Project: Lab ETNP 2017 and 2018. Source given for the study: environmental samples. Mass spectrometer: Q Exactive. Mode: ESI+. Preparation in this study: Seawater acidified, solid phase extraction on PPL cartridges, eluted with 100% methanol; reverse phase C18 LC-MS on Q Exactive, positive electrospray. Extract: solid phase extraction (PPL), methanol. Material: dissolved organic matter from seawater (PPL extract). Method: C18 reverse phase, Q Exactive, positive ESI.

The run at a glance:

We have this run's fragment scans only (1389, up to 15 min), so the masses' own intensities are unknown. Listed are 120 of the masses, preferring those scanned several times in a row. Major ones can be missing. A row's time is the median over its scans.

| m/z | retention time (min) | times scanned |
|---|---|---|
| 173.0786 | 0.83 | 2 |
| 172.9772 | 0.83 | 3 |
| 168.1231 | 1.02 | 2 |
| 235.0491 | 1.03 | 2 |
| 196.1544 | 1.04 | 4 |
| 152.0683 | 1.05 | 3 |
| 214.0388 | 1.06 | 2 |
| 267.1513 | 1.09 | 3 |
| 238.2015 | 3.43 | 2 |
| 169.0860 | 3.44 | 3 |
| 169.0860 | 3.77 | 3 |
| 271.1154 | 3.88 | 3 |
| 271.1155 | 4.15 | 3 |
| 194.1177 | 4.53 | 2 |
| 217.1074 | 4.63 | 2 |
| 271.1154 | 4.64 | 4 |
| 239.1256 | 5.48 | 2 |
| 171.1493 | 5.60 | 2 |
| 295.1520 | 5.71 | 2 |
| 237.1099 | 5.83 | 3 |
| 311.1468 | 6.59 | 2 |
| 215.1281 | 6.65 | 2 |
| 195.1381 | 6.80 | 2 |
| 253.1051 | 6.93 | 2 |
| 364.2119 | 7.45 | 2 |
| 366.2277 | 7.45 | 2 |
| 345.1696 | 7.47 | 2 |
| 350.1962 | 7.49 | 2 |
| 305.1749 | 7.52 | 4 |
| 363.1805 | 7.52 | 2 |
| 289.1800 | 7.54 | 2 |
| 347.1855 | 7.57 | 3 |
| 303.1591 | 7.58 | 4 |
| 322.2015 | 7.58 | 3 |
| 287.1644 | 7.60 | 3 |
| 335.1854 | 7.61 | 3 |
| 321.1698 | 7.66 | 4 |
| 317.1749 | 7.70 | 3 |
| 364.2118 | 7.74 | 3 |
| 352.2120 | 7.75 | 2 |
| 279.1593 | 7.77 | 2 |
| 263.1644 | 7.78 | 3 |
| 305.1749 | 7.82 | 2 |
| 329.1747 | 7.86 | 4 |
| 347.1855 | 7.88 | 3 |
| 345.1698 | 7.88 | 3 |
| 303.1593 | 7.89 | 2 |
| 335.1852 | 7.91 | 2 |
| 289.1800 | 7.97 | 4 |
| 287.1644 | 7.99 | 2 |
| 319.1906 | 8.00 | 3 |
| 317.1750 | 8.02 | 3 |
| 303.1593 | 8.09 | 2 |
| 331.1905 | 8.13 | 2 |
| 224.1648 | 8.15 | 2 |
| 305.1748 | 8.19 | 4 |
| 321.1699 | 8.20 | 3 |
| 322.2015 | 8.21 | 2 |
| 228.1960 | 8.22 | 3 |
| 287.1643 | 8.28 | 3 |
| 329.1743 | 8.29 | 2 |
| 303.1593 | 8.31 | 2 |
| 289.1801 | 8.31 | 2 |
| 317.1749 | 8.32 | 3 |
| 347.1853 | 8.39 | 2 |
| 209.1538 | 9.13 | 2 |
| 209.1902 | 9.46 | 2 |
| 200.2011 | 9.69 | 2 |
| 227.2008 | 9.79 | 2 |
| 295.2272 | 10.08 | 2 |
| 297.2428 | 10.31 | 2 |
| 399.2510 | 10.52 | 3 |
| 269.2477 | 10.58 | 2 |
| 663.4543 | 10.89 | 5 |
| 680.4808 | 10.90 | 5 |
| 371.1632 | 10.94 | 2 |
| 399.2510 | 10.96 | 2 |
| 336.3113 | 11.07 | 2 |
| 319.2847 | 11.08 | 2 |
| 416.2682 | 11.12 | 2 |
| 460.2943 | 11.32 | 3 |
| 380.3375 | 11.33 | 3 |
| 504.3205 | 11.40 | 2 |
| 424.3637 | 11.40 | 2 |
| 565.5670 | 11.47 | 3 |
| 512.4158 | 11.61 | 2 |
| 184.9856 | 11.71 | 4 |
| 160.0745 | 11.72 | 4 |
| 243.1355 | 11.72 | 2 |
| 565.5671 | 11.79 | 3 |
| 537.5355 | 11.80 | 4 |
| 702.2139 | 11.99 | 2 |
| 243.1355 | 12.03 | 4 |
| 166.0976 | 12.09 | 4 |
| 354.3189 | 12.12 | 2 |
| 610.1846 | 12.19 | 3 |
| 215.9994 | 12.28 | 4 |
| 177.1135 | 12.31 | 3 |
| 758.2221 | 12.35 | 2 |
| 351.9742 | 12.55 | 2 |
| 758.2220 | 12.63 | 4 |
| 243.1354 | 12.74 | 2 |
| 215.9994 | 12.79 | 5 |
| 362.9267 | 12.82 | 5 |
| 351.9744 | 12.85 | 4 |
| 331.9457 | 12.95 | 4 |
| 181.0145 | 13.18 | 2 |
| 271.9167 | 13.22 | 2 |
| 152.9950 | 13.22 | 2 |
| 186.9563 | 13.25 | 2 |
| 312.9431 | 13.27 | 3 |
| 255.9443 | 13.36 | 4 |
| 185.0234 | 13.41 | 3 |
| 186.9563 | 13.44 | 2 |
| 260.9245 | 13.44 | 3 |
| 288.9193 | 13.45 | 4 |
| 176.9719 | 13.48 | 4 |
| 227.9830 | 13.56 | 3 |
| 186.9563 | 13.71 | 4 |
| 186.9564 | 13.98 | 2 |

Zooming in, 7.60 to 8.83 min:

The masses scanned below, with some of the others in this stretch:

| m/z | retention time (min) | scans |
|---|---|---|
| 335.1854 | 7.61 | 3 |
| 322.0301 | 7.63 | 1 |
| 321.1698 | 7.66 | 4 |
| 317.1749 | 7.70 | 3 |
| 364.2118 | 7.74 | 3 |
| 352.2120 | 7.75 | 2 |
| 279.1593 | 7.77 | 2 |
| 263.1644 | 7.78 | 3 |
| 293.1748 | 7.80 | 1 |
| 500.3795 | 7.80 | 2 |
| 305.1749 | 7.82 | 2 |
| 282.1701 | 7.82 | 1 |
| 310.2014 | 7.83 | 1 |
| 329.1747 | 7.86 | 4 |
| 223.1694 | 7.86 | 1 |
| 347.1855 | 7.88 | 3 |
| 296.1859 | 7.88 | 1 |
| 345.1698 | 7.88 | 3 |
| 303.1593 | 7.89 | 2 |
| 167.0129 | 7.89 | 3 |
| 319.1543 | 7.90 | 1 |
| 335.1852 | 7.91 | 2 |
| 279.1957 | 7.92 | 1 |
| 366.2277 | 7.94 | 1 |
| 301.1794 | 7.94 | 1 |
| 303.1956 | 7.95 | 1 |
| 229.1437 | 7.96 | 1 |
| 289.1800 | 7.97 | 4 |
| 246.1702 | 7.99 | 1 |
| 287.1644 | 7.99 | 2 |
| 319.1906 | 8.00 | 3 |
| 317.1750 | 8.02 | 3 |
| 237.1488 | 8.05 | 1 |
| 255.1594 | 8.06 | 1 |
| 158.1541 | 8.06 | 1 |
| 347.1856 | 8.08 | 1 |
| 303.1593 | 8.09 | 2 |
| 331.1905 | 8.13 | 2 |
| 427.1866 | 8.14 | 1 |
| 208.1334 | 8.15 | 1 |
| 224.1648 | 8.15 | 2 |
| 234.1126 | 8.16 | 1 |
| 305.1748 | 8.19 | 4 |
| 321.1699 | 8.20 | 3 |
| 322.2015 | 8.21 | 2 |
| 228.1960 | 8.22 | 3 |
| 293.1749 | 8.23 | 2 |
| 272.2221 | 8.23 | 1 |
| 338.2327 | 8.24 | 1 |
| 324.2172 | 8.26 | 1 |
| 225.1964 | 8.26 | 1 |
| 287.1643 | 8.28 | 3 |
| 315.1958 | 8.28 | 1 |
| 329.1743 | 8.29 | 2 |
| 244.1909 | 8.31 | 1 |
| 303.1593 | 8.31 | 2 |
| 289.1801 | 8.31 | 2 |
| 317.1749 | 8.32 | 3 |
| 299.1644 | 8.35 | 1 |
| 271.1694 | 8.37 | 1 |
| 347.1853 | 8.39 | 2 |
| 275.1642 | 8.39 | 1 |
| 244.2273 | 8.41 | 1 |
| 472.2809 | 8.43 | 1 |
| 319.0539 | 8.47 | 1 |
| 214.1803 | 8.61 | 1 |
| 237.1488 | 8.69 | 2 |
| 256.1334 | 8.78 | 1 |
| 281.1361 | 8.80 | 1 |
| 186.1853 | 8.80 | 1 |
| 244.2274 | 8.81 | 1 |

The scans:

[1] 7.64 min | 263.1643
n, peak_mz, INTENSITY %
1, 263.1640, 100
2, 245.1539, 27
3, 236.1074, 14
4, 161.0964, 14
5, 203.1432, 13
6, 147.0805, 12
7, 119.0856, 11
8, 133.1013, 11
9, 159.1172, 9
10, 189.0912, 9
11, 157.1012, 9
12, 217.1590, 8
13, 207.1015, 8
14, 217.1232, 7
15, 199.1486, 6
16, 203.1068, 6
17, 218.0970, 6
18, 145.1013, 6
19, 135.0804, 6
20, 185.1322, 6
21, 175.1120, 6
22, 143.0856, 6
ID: Ion formula C16H23O3+; adduct and structure open.
Peak formulas, by exact mass: 263.1640 precursor | 245.1539 C16H21O2+ | 217.1590 C15H21O+ | 217.1232 C14H17O2+ | 207.1015 C12H15O3+ | 203.1432 C14H19O+ | 203.1068 C13H15O2+ | 199.1486 C15H19+ | 189.0912 C12H13O2+ | 185.1322 C14H17+ | 175.1120 C12H15O+ | 161.0964 C11H13O+ | 159.1172 C12H15+ | 157.1012 C12H13+ | 147.0805 C10H11O+ | 145.1013 C11H13+ | 143.0856 C11H11+ | 135.0804 C9H11O+ | 133.1013 C10H13+ | 119.0856 C9H11+

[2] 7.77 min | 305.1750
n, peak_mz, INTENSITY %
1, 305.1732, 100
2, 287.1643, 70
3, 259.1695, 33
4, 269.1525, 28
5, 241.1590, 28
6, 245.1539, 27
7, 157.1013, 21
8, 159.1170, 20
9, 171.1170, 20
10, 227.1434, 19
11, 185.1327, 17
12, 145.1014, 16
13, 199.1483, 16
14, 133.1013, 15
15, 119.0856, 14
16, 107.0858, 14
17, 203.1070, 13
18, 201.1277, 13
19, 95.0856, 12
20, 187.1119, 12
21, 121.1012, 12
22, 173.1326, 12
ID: Losses from the precursor: H2O to 287.1643, CH2O2 to 259.1695, C2H4O2 to 245.1539, CH2O2 + H2O to 241.1590. Low-mass fragments fit 173.1326 C13H17+, 171.1170 C13H15+, 159.1170 C12H15+, 157.1013 C12H13+, 145.1014 C11H13+, 133.1013 C10H13+, 121.1012 C9H13+, 119.0856 C9H11+, 107.0858 C8H11+, 95.0856 C7H11+. No formula scored well. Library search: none.

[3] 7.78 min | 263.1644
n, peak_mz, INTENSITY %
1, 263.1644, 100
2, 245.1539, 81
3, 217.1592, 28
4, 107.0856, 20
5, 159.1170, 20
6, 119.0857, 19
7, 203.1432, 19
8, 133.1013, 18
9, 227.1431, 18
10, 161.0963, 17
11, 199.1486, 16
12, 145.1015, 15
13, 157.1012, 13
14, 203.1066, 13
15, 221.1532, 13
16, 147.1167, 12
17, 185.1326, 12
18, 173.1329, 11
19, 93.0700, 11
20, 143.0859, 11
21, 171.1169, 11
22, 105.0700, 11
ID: Ion formula C16H23O3+; adduct and structure open. This scan alone may not settle the call.
Peak formulas, by exact mass: 263.1644 precursor | 245.1539 C16H21O2+ | 227.1431 C16H19O+ | 221.1532 C14H21O2+ | 217.1592 C15H21O+ | 203.1432 C14H19O+ | 203.1066 C13H15O2+ | 199.1486 C15H19+ | 185.1326 C14H17+ | 173.1329 C13H17+ | 171.1169 C13H15+ | 161.0963 C11H13O+ | 159.1170 C12H15+ | 157.1012 C12H13+ | 147.1167 C11H15+ | 145.1015 C11H13+ | 143.0859 C11H11+ | 133.1013 C10H13+ | 119.0857 C9H11+ | 107.0856 C8H11+ | 105.0700 C8H9+ | 93.0700 C7H9+

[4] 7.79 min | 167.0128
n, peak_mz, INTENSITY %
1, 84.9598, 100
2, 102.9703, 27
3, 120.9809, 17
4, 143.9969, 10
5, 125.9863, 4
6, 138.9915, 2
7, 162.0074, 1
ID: Likely inorganic or metal-containing ion.

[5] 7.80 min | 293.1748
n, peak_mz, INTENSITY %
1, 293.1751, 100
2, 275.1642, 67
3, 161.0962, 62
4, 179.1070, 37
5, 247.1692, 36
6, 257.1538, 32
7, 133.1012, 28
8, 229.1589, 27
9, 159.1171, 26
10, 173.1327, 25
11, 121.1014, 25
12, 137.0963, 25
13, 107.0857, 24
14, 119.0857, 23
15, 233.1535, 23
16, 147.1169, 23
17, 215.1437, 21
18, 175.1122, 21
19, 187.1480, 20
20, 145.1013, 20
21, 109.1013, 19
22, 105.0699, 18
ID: Ion formula C17H25O4+; adduct and structure open.
Peak formulas, by exact mass: 293.1751 precursor | 275.1642 C17H23O3+ | 257.1538 C17H21O2+ | 247.1692 C16H23O2+ | 233.1535 C15H21O2+ | 229.1589 C16H21O+ | 215.1437 C15H19O+ | 187.1480 C14H19+ | 179.1070 C11H15O2+ | 175.1122 C12H15O+ | 173.1327 C13H17+ | 161.0962 C11H13O+ | 159.1171 C12H15+ | 147.1169 C11H15+ | 145.1013 C11H13+ | 137.0963 C9H13O+ | 133.1012 C10H13+ | 121.1014 C9H13+ | 119.0857 C9H11+ | 109.1013 C8H13+ | 107.0857 C8H11+ | 105.0699 C8H9+

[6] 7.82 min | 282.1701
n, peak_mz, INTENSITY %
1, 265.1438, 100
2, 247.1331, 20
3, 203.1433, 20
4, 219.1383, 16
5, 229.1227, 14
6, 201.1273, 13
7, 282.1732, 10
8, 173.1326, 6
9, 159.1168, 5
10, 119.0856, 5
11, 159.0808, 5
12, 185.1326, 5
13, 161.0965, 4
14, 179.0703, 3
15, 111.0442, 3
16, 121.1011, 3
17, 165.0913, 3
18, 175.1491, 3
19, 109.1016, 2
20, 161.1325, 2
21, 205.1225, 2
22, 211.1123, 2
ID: C15H24NO4+; most likely C15H20O4 as [M+NH4]+. No structure assigned. Likely class: Prenol lipids.
Peak formulas, by exact mass: 282.1732 precursor | 265.1438 C15H21O4+ | 247.1331 C15H19O3+ | 229.1227 C15H17O2+ | 219.1383 C14H19O2+ | 203.1433 C14H19O+ | 201.1273 C14H17O+ | 185.1326 C14H17+ | 173.1326 C13H17+ | 159.1168 C12H15+ | 119.0856 C9H11+

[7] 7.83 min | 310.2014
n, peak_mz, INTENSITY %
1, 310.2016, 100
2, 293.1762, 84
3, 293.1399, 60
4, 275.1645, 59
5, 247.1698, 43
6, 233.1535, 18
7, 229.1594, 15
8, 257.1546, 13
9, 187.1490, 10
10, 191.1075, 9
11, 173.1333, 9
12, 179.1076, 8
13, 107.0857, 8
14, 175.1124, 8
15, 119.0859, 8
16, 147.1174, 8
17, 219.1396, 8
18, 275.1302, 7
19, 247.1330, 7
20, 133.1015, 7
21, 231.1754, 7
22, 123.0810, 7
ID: C17H28NO4+; most likely C17H24O4 as [M+NH4]+. No structure assigned.
Peak formulas, by exact mass: 310.2016 precursor | 293.1762 C17H25O4+ | 275.1645 C17H23O3+ | 257.1546 C17H21O2+ | 247.1698 C16H23O2+ | 247.1330 C15H19O3+ | 233.1535 C15H21O2+ | 231.1754 C16H23O+ | 229.1594 C16H21O+ | 191.1075 C12H15O2+ | 187.1490 C14H19+ | 179.1076 C11H15O2+ | 175.1124 C12H15O+ | 173.1333 C13H17+ | 147.1174 C11H15+ | 133.1015 C10H13+ | 123.0810 C8H11O+ | 119.0859 C9H11+ | 107.0857 C8H11+

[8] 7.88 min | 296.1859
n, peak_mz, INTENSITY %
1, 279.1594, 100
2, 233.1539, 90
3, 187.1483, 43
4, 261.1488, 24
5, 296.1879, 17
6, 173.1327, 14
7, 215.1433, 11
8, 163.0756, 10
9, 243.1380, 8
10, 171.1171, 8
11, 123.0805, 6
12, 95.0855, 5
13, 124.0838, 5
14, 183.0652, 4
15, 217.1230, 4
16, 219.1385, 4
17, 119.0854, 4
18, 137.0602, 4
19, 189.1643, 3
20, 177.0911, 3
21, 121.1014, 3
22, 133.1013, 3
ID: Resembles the [M+NH4]+ spectrum of Ambrosic acid (C=C(C(=O)O)C1CC2(C)C(=O)CCC23OC1CC3C, m/z 282.1700); the precursor differs by +CH2. 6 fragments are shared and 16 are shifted. Likely C16H22O4, observed as [M+NH4]+. The formula is firmer than the structure.
Peak formulas, by exact mass: 296.1879 precursor | 279.1594 C16H23O4+ | 261.1488 C16H21O3+ | 243.1380 C16H19O2+ | 233.1539 C15H21O2+ | 219.1385 C14H19O2+ | 215.1433 C15H19O+ | 187.1483 C14H19+ | 177.0911 C11H13O2+ | 173.1327 C13H17+ | 171.1171 C13H15+ | 163.0756 C10H11O2+ | 133.1013 C10H13+ | 123.0805 C8H11O+ | 121.1014 C9H13+ | 119.0854 C9H11+ | 95.0855 C7H11+

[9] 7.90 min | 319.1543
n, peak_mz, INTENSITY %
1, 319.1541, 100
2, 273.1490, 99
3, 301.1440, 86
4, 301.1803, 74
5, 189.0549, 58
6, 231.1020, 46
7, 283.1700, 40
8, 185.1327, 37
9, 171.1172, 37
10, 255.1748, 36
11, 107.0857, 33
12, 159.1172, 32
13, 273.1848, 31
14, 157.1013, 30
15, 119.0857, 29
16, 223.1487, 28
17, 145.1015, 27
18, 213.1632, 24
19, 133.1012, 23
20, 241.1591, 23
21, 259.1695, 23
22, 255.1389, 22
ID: Ion formula C18H23O5+; adduct and structure open.
Peak formulas, by exact mass: 319.1541 precursor | 301.1440 C18H21O4+ | 273.1490 C17H21O3+ | 255.1389 C17H19O2+ | 241.1591 C17H21O+ | 231.1020 C14H15O3+ | 223.1487 C17H19+ | 213.1632 C16H21+ | 189.0549 C11H9O3+ | 185.1327 C14H17+ | 171.1172 C13H15+ | 159.1172 C12H15+ | 157.1013 C12H13+ | 145.1015 C11H13+ | 133.1012 C10H13+ | 119.0857 C9H11+ | 107.0857 C8H11+

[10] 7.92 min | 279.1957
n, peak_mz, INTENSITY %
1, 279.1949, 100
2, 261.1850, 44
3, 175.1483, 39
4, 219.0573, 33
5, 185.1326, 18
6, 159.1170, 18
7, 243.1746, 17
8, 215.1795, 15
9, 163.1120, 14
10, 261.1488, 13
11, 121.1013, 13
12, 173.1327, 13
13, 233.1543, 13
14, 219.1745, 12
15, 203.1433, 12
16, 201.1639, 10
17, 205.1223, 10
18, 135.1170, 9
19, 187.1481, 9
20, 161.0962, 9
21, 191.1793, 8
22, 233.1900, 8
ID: Ion formula C17H27O3+; adduct and structure open.
Peak formulas, by exact mass: 279.1949 precursor | 261.1850 C17H25O2+ | 243.1746 C17H23O+ | 233.1900 C16H25O+ | 233.1543 C15H21O2+ | 219.1745 C15H23O+ | 215.1795 C16H23+ | 205.1223 C13H17O2+ | 203.1433 C14H19O+ | 201.1639 C15H21+ | 191.1793 C14H23+ | 187.1481 C14H19+ | 185.1326 C14H17+ | 175.1483 C13H19+ | 173.1327 C13H17+ | 163.1120 C11H15O+ | 161.0962 C11H13O+ | 159.1170 C12H15+ | 135.1170 C10H15+ | 121.1013 C9H13+

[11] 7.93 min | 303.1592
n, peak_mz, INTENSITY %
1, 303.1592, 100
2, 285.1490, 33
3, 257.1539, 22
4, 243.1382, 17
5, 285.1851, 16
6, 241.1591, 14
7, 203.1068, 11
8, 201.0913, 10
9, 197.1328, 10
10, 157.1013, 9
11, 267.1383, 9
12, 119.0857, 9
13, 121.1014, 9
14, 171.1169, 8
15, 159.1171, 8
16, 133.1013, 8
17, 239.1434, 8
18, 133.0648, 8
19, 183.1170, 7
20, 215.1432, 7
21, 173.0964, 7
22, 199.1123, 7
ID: Ion formula C18H23O4+; adduct and structure open.
Peak formulas, by exact mass: 303.1592 precursor | 285.1490 C18H21O3+ | 267.1383 C18H19O2+ | 257.1539 C17H21O2+ | 243.1382 C16H19O2+ | 241.1591 C17H21O+ | 239.1434 C17H19O+ | 215.1432 C15H19O+ | 203.1068 C13H15O2+ | 201.0913 C13H13O2+ | 199.1123 C14H15O+ | 197.1328 C15H17+ | 183.1170 C14H15+ | 173.0964 C12H13O+ | 171.1169 C13H15+ | 159.1171 C12H15+ | 157.1013 C12H13+ | 133.1013 C10H13+ | 133.0648 C9H9O+ | 121.1014 C9H13+ | 119.0857 C9H11+

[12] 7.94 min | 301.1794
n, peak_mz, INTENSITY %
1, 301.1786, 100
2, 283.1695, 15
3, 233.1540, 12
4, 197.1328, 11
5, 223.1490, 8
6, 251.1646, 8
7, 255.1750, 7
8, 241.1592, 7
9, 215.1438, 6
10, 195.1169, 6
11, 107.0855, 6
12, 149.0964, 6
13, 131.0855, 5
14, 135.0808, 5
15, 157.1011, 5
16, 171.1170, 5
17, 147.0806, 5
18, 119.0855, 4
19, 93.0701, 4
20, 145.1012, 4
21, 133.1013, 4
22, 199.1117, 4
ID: Ion formula C19H25O3+; adduct and structure open.
Peak formulas, by exact mass: 301.1786 precursor | 283.1695 C19H23O2+ | 255.1750 C18H23O+ | 251.1646 C15H23O3+ | 241.1592 C17H21O+ | 233.1540 C15H21O2+ | 223.1490 C17H19+ | 215.1438 C15H19O+ | 199.1117 C14H15O+ | 197.1328 C15H17+ | 195.1169 C15H15+ | 171.1170 C13H15+ | 157.1011 C12H13+ | 149.0964 C10H13O+ | 147.0806 C10H11O+ | 145.1012 C11H13+ | 135.0808 C9H11O+ | 133.1013 C10H13+ | 131.0855 C10H11+ | 119.0855 C9H11+ | 107.0855 C8H11+ | 93.0701 C7H9+

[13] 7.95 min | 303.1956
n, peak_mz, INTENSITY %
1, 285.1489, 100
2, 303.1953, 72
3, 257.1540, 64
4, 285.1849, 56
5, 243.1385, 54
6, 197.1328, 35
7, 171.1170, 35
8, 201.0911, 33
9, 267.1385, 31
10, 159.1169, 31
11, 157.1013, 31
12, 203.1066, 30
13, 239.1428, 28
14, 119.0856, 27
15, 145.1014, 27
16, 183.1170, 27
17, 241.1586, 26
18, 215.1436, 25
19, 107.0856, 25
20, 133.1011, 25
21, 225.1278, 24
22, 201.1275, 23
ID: Ion formula C19H27O3+; adduct and structure open.
Peak formulas, by exact mass: 303.1953 precursor | 285.1849 C19H25O2+ | 257.1540 C17H21O2+ | 243.1385 C16H19O2+ | 241.1586 C17H21O+ | 239.1428 C17H19O+ | 225.1278 C16H17O+ | 215.1436 C15H19O+ | 203.1066 C13H15O2+ | 201.1275 C14H17O+ | 201.0911 C13H13O2+ | 197.1328 C15H17+ | 183.1170 C14H15+ | 171.1170 C13H15+ | 159.1169 C12H15+ | 157.1013 C12H13+ | 145.1014 C11H13+ | 133.1011 C10H13+ | 119.0856 C9H11+ | 107.0856 C8H11+

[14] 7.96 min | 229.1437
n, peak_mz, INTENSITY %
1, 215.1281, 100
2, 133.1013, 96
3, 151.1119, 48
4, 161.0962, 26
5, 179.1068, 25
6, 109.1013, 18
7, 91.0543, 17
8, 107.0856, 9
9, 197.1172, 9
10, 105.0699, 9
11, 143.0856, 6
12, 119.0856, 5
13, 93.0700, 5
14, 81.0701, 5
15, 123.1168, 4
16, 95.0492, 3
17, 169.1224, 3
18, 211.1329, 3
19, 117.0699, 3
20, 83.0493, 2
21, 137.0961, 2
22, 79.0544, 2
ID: C12H21O4+; most likely C12H20O4 as [M+H]+. No structure assigned.
Peak formulas, by exact mass: 215.1281 C11H19O4+ | 197.1172 C11H17O3+ | 179.1068 C11H15O2+ | 161.0962 C11H13O+ | 151.1119 C10H15O+ | 143.0856 C11H11+ | 133.1013 C10H13+ | 119.0856 C9H11+ | 109.1013 C8H13+ | 107.0856 C8H11+ | 105.0699 C8H9+ | 93.0700 C7H9+ | 91.0543 C7H7+ | 81.0701 C6H9+

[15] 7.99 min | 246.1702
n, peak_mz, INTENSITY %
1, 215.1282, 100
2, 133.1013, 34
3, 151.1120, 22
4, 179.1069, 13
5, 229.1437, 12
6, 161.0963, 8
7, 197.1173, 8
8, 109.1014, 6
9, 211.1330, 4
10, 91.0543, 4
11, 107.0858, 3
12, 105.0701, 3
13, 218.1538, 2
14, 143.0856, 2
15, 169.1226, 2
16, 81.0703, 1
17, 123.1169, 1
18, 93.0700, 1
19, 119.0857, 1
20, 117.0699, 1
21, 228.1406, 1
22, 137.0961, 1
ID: Elutes with scan 14, and together they fit one molecule, C12H20O4, as [M+H]+ there and [M+NH4]+ here. That would make the ion C12H24NO4+.
Peak formulas, by exact mass: 229.1437 C12H21O4+ | 215.1282 C11H19O4+ | 211.1330 C12H19O3+ | 197.1173 C11H17O3+ | 179.1069 C11H15O2+ | 161.0963 C11H13O+ | 151.1120 C10H15O+ | 133.1013 C10H13+ | 109.1014 C8H13+

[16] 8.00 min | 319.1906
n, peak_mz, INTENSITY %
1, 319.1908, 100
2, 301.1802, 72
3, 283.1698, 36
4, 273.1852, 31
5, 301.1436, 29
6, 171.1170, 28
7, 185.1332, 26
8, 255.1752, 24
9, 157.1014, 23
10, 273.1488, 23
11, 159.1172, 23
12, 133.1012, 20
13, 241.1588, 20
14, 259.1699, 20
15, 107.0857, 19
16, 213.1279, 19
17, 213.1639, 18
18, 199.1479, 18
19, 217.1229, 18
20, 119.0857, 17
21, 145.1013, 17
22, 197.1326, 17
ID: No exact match. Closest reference: parthenolide, C=C1C(=O)OC2C1CCC(C)=CCCC1(C)OC21 ([M+H]+ 249.1485), shifted by +70.0419 (+C4H6O). (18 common, 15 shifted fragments) Likely C19H26O4, observed as [M+H]+. The scaffold is a hypothesis.
Peak formulas, by exact mass: 319.1908 precursor | 301.1802 C19H25O3+ | 283.1698 C19H23O2+ | 273.1852 C18H25O2+ | 273.1488 C17H21O3+ | 259.1699 C17H23O2+ | 255.1752 C18H23O+ | 241.1588 C17H21O+ | 217.1229 C14H17O2+ | 213.1279 C15H17O+ | 185.1332 C14H17+ | 171.1170 C13H15+ | 159.1172 C12H15+ | 157.1014 C12H13+ | 145.1013 C11H13+ | 133.1012 C10H13+ | 119.0857 C9H11+ | 107.0857 C8H11+

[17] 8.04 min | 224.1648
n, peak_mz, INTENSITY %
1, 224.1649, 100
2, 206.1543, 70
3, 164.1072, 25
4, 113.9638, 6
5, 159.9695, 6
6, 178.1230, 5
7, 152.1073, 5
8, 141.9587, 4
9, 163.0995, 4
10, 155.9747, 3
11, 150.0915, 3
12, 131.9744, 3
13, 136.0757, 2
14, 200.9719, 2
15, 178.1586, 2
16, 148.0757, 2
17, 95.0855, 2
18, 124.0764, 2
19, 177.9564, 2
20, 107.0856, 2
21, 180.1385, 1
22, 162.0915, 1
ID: C13H22NO2+; most likely C13H21NO2 as [M+H]+. No structure assigned.
Peak formulas, by exact mass: 224.1649 precursor | 206.1543 C13H20NO+ | 178.1230 C11H16NO+ | 164.1072 C10H14NO+ | 152.1073 C9H14NO+

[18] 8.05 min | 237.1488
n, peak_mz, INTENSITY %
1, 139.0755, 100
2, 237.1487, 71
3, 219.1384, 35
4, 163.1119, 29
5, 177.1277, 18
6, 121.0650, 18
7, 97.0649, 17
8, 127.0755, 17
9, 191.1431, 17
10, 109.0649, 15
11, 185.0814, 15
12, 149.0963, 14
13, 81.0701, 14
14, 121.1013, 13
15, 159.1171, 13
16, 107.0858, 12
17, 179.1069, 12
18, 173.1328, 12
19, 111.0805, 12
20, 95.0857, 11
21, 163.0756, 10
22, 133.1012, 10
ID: Ion formula C14H21O3+; adduct and structure open.
Peak formulas, by exact mass: 237.1487 precursor | 219.1384 C14H19O2+ | 191.1431 C13H19O+ | 179.1069 C11H15O2+ | 177.1277 C12H17O+ | 173.1328 C13H17+ | 163.1119 C11H15O+ | 163.0756 C10H11O2+ | 159.1171 C12H15+ | 149.0963 C10H13O+ | 139.0755 C8H11O2+ | 133.1012 C10H13+ | 127.0755 C7H11O2+ | 121.1013 C9H13+ | 121.0650 C8H9O+ | 111.0805 C7H11O+ | 109.0649 C7H9O+ | 107.0858 C8H11+ | 97.0649 C6H9O+ | 95.0857 C7H11+ | 81.0701 C6H9+

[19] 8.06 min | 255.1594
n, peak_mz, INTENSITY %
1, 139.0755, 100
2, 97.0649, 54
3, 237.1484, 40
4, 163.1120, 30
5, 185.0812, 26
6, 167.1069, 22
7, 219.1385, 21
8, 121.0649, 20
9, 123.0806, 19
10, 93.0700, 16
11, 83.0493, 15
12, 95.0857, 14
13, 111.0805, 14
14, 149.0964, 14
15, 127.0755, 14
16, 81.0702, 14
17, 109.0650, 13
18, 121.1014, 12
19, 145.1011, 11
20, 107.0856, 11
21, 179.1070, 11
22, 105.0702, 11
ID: Ion formula C14H23O4+; adduct and structure open.
Peak formulas, by exact mass: 237.1484 C14H21O3+ | 219.1385 C14H19O2+ | 185.0812 C9H13O4+ | 179.1070 C11H15O2+ | 167.1069 C10H15O2+ | 163.1120 C11H15O+ | 149.0964 C10H13O+ | 145.1011 C11H13+ | 139.0755 C8H11O2+ | 127.0755 C7H11O2+ | 123.0806 C8H11O+ | 121.1014 C9H13+ | 121.0649 C8H9O+ | 111.0805 C7H11O+ | 109.0650 C7H9O+ | 107.0856 C8H11+ | 105.0702 C8H9+ | 97.0649 C6H9O+ | 95.0857 C7H11+ | 93.0700 C7H9+ | 83.0493 C5H7O+ | 81.0702 C6H9+

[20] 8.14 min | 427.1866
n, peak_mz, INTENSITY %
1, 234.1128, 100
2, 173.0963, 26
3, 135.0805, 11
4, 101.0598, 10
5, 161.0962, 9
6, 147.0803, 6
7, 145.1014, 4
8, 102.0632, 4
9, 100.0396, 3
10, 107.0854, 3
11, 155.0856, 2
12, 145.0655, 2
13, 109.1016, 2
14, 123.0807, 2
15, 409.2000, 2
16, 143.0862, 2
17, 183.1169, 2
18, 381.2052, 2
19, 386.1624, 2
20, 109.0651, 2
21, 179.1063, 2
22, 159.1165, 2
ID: Tentatively CC(C)(c1ccc(OCC2CNC(=O)O2)cc1)c1ccc(OCC2CNC(=O)O2)cc1 (C23H26N2O6, [M+H]+).
Peak formulas, by exact mass: 234.1128 C13H16NO3+ | 173.0963 C12H13O+ | 161.0962 C11H13O+ | 147.0803 C10H11O+ | 135.0805 C9H11O+ | 101.0598 C5H9O2+
Candidates for C23H26N2O6 [M+H]+, with the chance of each: 0.53 CC(C)(c1ccc(OCC2CNC(=O)O2)cc1)c1ccc(OCC2CNC(=O)O2)cc1 | 0.47 other

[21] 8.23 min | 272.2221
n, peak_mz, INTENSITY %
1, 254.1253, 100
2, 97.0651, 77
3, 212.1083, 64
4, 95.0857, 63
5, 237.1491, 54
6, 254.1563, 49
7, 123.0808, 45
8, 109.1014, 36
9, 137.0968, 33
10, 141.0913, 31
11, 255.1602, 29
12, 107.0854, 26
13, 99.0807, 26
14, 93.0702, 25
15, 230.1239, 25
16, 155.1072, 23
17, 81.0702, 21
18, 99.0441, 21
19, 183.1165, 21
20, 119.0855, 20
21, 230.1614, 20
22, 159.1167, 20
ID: Ion formula C15H30NO3+; adduct and structure open.
Peak formulas, by exact mass: 159.1167 C12H15+ | 155.1072 C9H15O2+ | 141.0913 C8H13O2+ | 137.0968 C9H13O+ | 123.0808 C8H11O+ | 119.0855 C9H11+ | 109.1014 C8H13+ | 107.0854 C8H11+ | 99.0807 C6H11O+ | 99.0441 C5H7O2+ | 97.0651 C6H9O+ | 95.0857 C7H11+ | 93.0702 C7H9+ | 81.0702 C6H9+

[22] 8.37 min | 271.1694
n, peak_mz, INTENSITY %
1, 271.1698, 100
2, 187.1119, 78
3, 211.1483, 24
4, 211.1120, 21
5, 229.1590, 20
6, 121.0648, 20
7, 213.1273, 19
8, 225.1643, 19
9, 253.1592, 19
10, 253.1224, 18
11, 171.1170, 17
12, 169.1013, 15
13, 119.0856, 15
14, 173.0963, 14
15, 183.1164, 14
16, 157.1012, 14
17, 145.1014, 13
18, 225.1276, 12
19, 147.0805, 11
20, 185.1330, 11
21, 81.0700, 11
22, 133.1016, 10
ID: Ion formula C18H23O2+; adduct and structure open.
Peak formulas, by exact mass: 271.1698 precursor | 253.1592 C18H21O+ | 229.1590 C16H21O+ | 225.1643 C17H21+ | 225.1276 C16H17O+ | 213.1273 C15H17O+ | 211.1483 C16H19+ | 211.1120 C15H15O+ | 187.1119 C13H15O+ | 185.1330 C14H17+ | 183.1164 C14H15+ | 173.0963 C12H13O+ | 171.1170 C13H15+ | 169.1013 C13H13+ | 157.1012 C12H13+ | 147.0805 C10H11O+ | 145.1014 C11H13+ | 133.1016 C10H13+ | 121.0648 C8H9O+ | 119.0856 C9H11+ | 81.0700 C6H9+

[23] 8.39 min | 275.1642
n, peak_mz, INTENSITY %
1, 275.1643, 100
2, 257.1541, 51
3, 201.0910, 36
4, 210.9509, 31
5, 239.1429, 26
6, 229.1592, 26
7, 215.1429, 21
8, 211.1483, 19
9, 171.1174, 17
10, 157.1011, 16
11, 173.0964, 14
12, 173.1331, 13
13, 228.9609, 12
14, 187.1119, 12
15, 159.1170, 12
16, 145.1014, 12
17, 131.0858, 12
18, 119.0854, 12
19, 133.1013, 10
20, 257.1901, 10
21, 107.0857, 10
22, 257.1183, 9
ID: Ion formula C17H23O3+; adduct and structure open.
Peak formulas, by exact mass: 275.1643 precursor | 257.1541 C17H21O2+ | 239.1429 C17H19O+ | 229.1592 C16H21O+ | 215.1429 C15H19O+ | 211.1483 C16H19+ | 201.0910 C13H13O2+ | 187.1119 C13H15O+ | 173.1331 C13H17+ | 173.0964 C12H13O+ | 171.1174 C13H15+ | 159.1170 C12H15+ | 157.1011 C12H13+ | 145.1014 C11H13+ | 133.1013 C10H13+ | 131.0858 C10H11+ | 119.0854 C9H11+ | 107.0857 C8H11+

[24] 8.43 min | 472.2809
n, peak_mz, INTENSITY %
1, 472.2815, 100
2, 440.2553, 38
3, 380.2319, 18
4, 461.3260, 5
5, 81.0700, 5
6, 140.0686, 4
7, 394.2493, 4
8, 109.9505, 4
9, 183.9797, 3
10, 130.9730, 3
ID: C26H38N3O5+; most likely C26H37N3O5 as [M+H]+. No structure assigned.
Peak formulas, by exact mass: 472.2815 precursor | 440.2553 C25H34N3O4+ | 394.2493 C24H32N3O2+ | 380.2319 C20H32N2O5+• | 81.0700 C6H9+

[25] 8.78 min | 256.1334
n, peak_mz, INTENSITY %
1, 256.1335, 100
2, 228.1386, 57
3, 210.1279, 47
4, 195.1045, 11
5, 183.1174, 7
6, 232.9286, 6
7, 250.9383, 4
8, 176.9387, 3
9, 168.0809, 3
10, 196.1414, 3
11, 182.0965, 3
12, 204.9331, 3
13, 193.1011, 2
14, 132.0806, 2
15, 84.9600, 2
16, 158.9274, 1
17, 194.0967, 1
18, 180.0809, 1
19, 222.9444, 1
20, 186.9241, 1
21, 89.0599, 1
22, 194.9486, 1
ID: C16H18NO2+; most likely C16H17NO2 as [M+H]+. No structure assigned.
Peak formulas, by exact mass: 256.1335 precursor | 228.1386 C15H18NO+ | 210.1279 C15H16N+ | 195.1045 C14H13N+• | 183.1174 C14H15+ | 182.0965 C13H12N+ | 168.0809 C12H10N+

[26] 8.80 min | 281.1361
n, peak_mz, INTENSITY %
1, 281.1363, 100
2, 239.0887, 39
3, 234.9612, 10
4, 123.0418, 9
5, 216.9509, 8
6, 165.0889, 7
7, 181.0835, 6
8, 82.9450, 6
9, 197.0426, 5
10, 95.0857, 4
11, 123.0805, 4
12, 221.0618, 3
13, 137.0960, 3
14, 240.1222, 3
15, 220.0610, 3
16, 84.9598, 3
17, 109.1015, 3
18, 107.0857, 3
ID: Tentative composition C13H22NaO5+. This scan alone may not settle the call.
Peak formulas, by exact mass: 281.1363 precursor | 239.0887 C10H16NaO5+ | 197.0426 C7H10NaO5+ | 181.0835 C8H14NaO3+ | 165.0889 C8H14NaO2+ | 137.0960 C9H13O+ | 123.0805 C8H11O+ | 123.0418 C5H8NaO2+ | 109.1015 C8H13+ | 107.0857 C8H11+ | 95.0857 C7H11+

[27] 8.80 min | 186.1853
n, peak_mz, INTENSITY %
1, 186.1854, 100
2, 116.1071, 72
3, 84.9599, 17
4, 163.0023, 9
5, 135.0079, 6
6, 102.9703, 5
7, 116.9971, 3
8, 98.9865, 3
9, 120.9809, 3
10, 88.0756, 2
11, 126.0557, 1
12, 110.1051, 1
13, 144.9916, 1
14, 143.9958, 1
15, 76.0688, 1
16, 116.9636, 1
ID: C11H24NO+; most likely C11H23NO as [M+H]+. No structure assigned.
Peak formulas, by exact mass: 186.1854 precursor | 116.1071 C6H14NO+
Candidates for C11H23NO [M+H]+, with the chance of each: 0.20 CCC(C)CNC(=O)C(C)C(C)C (in silico) | 0.05 3-methyl-N-(2-methylbutyl)pentanamide, CCC(C)CNC(=O)CC(C)CC | 0.05 N-[(2S)-2-methylbutyl]hexanamide, CCCCCC(=O)NCC(C)CC | 0.03 N-pentylhexanamide, CCCCCNC(=O)CCCCC | 0.67 other

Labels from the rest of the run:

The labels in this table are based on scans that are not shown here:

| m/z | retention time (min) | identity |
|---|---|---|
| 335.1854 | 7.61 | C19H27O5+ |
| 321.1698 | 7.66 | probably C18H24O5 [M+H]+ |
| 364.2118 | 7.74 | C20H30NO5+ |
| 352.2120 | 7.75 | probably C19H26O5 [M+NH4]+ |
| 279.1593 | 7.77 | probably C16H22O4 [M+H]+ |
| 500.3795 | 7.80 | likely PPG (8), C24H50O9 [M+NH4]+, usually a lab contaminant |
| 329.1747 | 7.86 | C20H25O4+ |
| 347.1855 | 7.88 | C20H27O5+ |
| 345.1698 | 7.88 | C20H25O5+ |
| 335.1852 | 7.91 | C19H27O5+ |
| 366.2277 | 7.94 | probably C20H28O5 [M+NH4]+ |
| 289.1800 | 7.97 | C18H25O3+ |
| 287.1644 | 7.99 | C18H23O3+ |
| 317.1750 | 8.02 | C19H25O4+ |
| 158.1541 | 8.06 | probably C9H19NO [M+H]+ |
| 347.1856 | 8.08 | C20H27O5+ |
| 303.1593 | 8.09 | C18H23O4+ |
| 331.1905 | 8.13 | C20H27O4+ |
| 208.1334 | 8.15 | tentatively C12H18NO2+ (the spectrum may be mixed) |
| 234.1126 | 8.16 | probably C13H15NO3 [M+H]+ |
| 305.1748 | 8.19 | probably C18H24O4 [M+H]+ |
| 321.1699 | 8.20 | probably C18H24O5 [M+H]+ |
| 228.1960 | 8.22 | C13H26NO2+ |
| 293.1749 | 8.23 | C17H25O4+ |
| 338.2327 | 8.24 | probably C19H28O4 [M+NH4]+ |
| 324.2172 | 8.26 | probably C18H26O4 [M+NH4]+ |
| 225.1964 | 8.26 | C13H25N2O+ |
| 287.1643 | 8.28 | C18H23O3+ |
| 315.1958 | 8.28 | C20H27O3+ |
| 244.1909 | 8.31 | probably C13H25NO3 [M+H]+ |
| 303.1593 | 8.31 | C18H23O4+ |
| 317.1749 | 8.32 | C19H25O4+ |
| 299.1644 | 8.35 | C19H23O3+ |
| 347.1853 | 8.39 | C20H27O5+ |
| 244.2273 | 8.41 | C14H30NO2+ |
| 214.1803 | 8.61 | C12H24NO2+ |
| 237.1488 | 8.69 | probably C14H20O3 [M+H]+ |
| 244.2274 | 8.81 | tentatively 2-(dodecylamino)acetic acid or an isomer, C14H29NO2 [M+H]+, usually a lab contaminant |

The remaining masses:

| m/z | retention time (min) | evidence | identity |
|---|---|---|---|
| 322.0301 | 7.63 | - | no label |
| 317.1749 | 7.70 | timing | probably [M+H-H2O]+ of the molecule that gives 352.2120 (C19H26O5) |
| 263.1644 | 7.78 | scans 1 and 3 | C16H23O3+ |
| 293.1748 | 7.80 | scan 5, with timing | probably [M+H]+ of the molecule that gives 310.2014 (C17H24O4) |
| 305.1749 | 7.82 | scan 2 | no label |
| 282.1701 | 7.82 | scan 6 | probably C15H20O4 [M+NH4]+ |
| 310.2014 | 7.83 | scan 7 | probably C17H24O4 [M+NH4]+ |
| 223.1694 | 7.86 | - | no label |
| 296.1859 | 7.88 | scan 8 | probably C16H22O4 [M+NH4]+ |
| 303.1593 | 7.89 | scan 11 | C18H23O4+ |
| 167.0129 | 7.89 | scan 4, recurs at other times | probably an inorganic or metal-containing ion (perhaps background, or a peak's tail) |
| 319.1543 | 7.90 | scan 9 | C18H23O5+ |
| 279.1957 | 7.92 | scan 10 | C17H27O3+ |
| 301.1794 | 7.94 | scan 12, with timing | probably [M+H-H2O]+ of the molecule that gives 319.1906 (C19H26O4) |
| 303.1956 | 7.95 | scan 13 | C19H27O3+ |
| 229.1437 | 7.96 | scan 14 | probably C12H20O4 [M+H]+ |
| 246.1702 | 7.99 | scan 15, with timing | probably [M+NH4]+ of the molecule that gives 229.1437 (C12H20O4) |
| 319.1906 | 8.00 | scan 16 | probably C19H26O4 [M+H]+ |
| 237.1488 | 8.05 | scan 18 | C14H21O3+ |
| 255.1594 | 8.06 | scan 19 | C14H23O4+ |
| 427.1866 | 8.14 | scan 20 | tentatively CC(C)(c1ccc(OCC2CNC(=O)O2)cc1)c1ccc(OCC2CNC(=O)O2)cc1, C23H26N2O6 [M+H]+, usually a lab contaminant |
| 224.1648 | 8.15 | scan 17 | probably C13H21NO2 [M+H]+ |
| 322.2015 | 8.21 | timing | probably [M+NH4]+ of the molecule that gives 305.1748 (C18H24O4) |
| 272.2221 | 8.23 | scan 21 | C15H30NO3+ |
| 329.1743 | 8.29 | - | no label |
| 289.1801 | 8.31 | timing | probably [M+H-H2O]+ of the molecule that gives 324.2172 (C18H26O4) |
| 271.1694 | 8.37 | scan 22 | C18H23O2+ |
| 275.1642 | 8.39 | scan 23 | C17H23O3+ |
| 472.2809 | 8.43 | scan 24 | probably C26H37N3O5 [M+H]+ |
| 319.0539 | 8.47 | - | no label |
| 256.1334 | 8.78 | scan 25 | probably C16H17NO2 [M+H]+ |
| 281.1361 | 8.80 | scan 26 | tentatively C13H22NaO5+ |
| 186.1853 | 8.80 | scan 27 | probably C11H23NO [M+H]+ |

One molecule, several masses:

- At 7.75 min, 2 masses probably come from one molecule, C19H26O5: 352.2120 [M+NH4]+ and 317.1749 [M+H-H2O]+.
- At 7.83 min, 2 masses probably come from one molecule, C17H24O4: 310.2014 [M+NH4]+ and 293.1748 [M+H]+.
- At 7.96 min, 2 masses probably come from one molecule, C12H20O4: 229.1437 [M+H]+ and 246.1702 [M+NH4]+.
- At 8.00 min, 2 masses probably come from one molecule, C19H26O4: 319.1906 [M+H]+ and 301.1794 [M+H-H2O]+.
- At 8.19 min, 2 masses probably come from one molecule, C18H24O4: 305.1748 [M+H]+ and 322.2015 [M+NH4]+.
- At 8.26 min, 2 masses probably come from one molecule, C18H26O4: 324.2172 [M+NH4]+ and 289.1801 [M+H-H2O]+.